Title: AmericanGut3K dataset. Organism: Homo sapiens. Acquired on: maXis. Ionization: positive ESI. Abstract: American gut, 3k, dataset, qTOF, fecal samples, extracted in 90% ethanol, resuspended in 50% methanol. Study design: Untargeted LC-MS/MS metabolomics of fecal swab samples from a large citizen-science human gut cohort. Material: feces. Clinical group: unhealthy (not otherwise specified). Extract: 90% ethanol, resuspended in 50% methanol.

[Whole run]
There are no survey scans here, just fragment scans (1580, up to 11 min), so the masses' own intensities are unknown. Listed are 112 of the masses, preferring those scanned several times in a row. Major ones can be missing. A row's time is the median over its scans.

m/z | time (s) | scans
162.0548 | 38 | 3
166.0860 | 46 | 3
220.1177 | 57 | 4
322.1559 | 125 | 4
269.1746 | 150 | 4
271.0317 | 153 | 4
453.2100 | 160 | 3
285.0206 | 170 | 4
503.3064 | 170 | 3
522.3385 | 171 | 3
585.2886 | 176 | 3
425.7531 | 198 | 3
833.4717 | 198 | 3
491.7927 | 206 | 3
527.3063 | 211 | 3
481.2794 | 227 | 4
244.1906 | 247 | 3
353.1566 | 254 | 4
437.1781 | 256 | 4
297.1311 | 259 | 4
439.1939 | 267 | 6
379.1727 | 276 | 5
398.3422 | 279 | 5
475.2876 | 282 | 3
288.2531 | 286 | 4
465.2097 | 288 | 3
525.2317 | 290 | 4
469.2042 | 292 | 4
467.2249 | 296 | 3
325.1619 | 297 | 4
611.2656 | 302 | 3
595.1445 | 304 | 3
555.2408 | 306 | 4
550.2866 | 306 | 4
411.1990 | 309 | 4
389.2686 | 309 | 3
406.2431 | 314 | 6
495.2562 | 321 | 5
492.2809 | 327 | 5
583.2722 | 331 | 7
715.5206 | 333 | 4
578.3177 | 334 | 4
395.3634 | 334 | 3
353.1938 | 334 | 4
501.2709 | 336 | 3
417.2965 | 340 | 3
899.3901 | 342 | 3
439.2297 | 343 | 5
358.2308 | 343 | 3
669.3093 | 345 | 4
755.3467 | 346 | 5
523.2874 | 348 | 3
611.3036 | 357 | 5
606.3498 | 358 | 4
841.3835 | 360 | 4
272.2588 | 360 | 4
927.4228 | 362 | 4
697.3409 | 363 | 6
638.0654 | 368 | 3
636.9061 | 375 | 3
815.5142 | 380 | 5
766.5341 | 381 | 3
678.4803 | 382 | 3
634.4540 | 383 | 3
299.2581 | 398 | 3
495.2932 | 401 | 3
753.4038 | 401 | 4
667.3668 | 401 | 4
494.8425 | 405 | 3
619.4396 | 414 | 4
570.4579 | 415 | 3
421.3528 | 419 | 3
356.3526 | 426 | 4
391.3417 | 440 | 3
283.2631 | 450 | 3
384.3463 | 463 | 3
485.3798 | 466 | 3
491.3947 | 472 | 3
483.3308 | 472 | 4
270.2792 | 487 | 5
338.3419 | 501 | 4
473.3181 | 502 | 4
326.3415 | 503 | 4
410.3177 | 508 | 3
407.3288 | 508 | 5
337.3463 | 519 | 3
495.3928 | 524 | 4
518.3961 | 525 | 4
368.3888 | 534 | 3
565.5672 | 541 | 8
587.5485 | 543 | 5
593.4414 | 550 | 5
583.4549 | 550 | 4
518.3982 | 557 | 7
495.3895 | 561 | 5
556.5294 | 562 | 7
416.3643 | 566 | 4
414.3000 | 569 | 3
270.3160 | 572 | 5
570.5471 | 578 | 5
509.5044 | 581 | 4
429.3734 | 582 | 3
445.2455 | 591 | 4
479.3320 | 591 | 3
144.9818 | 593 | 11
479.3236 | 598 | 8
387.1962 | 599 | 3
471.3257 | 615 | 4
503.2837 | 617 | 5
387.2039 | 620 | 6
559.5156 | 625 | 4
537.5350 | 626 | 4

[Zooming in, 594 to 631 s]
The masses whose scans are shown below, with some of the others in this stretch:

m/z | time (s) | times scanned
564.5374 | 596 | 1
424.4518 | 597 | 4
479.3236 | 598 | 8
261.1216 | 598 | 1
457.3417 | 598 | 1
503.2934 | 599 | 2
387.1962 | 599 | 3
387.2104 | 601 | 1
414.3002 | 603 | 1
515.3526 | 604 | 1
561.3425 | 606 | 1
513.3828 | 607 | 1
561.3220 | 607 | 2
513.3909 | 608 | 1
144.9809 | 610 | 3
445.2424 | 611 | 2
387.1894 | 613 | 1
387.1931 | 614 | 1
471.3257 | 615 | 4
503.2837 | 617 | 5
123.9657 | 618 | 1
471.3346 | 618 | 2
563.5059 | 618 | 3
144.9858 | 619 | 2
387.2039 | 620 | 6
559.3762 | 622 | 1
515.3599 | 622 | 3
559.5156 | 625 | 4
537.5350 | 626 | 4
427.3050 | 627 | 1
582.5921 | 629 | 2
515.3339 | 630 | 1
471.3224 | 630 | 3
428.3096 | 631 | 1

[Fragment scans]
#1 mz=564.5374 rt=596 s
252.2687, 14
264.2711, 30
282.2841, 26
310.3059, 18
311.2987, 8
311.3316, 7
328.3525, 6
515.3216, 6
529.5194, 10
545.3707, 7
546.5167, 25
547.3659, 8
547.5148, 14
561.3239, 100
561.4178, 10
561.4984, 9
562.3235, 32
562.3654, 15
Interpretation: Composition C36H70NO3+; not identified further. This scan alone may not settle the call. Much of the strong signal is not assigned to this ion.

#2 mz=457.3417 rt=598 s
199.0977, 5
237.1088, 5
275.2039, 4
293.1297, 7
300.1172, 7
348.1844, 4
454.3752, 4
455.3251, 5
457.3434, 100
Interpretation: Ion formula probably C28H45N2O3+. This scan alone may not settle the call.

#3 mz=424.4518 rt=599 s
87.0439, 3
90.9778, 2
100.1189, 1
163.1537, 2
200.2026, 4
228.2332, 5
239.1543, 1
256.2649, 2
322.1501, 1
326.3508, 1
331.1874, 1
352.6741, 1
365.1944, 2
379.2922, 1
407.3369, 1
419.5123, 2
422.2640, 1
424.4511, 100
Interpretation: Ion formula probably C28H58NO+.

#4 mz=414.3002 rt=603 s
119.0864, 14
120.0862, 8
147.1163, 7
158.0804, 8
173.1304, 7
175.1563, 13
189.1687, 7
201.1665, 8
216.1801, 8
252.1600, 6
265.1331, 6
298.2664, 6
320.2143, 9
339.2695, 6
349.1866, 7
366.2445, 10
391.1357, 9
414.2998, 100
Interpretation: Ion formula probably C26H40NO3+.

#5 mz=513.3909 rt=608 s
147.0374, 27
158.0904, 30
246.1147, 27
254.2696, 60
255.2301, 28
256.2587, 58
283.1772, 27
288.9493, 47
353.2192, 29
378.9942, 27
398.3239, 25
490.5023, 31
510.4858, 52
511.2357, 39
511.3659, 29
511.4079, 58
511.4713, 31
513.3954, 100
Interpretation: Ion formula probably C33H53O4+. This scan alone may not settle the call. Much of the strong signal is not assigned to this ion.

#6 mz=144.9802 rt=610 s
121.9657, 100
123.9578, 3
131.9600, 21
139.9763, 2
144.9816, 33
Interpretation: Likely inorganic or metal-containing ion.

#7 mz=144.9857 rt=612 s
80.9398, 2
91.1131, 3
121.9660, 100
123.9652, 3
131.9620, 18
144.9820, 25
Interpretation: Ion formula probably C5H2N2NaS+. Much of the strong signal is not assigned to this ion.

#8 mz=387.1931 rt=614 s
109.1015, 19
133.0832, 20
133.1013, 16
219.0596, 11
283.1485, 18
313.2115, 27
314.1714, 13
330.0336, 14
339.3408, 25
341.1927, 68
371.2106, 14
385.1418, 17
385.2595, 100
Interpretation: Fragments with one fitting formula: 133.1013 C10H13+, 109.1015 C8H13+.

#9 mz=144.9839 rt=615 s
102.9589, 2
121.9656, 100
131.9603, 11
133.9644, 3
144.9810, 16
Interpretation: Ion formula probably C5H2N2NaS+. This scan alone may not settle the call. Much of the strong signal is not assigned to this ion.

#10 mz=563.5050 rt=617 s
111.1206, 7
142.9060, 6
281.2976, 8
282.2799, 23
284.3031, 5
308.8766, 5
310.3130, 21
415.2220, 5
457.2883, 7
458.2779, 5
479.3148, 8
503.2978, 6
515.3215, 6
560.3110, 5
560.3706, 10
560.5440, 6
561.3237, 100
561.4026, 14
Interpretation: Composition C36H67O4+; not identified further. This scan alone may not settle the call. Much of the strong signal is not assigned to this ion.

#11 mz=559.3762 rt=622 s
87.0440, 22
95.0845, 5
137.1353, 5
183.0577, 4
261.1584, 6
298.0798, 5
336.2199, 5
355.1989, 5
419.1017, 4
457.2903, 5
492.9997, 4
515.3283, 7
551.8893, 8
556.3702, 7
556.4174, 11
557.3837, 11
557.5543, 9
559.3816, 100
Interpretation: Fragments with one fitting formula: 95.0845 C7H11+, 87.0440 C4H7O2+.

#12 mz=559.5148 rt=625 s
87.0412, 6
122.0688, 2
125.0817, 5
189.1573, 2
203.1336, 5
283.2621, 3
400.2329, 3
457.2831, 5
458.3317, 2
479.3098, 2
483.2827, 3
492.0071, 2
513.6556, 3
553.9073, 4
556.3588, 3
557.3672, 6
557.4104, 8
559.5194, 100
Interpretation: Ion formula probably C34H68N2NaO2+. This ion alone may not settle the call.

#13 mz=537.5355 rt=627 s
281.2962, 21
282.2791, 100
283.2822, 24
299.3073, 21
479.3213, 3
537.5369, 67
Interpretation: [M+H]+ of C34H68N2O2; a weak lead is N-[2-(hexadecanoylamino)ethyl]hexadecanamide, CCCCCCCCCCCCCCCC(=O)NCCNC(=O)CCCCCCCCCCCCCCC or something close to it. Likely class: Fatty Acyls. This scan alone may not settle the call.
Fragment ions: 281.2962 = C18H37N2+; 282.2791 = C18H36NO+; 537.5369 = C34H69N2O2+ (precursor)

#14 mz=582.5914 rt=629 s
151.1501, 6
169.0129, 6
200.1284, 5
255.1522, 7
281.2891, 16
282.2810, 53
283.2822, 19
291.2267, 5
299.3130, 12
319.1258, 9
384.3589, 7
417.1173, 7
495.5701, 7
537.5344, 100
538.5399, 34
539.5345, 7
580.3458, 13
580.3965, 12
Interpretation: [M+NH4]+ of C36H72N2O2; a weak lead is N-[2-(hexadecanoylamino)ethyl]octadecanamide, CCCCCCCCCCCCCCCCCC(=O)NCCNC(=O)CCCCCCCCCCCCCCC or something close to it. This scan alone may not settle the call.
Fragment ions: 384.3589 = C22H46N3O2+; 537.5344 = C34H69N2O2+ (C2H7N lost)

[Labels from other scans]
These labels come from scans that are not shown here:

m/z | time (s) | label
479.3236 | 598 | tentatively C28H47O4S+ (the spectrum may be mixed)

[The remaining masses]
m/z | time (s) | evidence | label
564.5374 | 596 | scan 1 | probably C36H70NO3+ (the spectrum may be mixed)
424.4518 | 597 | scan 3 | tentatively C28H58NO+
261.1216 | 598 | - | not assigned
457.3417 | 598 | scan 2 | tentatively C28H45N2O3+
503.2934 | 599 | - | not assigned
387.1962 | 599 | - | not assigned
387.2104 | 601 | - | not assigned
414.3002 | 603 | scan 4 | tentatively C26H40NO3+
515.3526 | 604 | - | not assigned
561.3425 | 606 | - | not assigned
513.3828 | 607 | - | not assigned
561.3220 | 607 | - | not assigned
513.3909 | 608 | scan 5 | tentatively C33H53O4+ (the spectrum may be mixed)
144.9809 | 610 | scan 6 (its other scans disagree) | probably an inorganic or metal-containing ion
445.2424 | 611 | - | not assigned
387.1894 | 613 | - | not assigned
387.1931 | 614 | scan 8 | not assigned
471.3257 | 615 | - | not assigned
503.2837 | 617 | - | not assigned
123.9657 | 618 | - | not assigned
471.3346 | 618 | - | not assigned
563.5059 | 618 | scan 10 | probably C36H67O4+ (the spectrum may be mixed)
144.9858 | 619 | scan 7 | tentatively C5H2N2NaS+ (the spectrum may be mixed)
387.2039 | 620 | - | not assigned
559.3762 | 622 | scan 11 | not assigned
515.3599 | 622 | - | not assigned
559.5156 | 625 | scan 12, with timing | probably [M+Na]+ of the molecule that gives 537.5350 (tentatively N-[2-(hexadecanoylamino)ethyl]hexadecanamide or an isomer), usually a lab contaminant
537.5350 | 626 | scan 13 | tentatively N-[2-(hexadecanoylamino)ethyl]hexadecanamide or an isomer, C34H68N2O2 [M+H]+, usually a lab contaminant
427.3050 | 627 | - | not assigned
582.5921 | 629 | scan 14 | tentatively N-[2-(hexadecanoylamino)ethyl]octadecanamide or an isomer, C36H72N2O2 [M+NH4]+, usually a lab contaminant
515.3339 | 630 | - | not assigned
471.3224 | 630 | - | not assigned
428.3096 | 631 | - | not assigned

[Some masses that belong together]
- At 626 s, 2 masses probably come from one molecule, tentatively N-[2-(hexadecanoylamino)ethyl]hexadecanamide or an isomer (C34H68N2O2), usually a lab contaminant: 537.5350 [M+H]+ and 559.5156 [M+Na]+.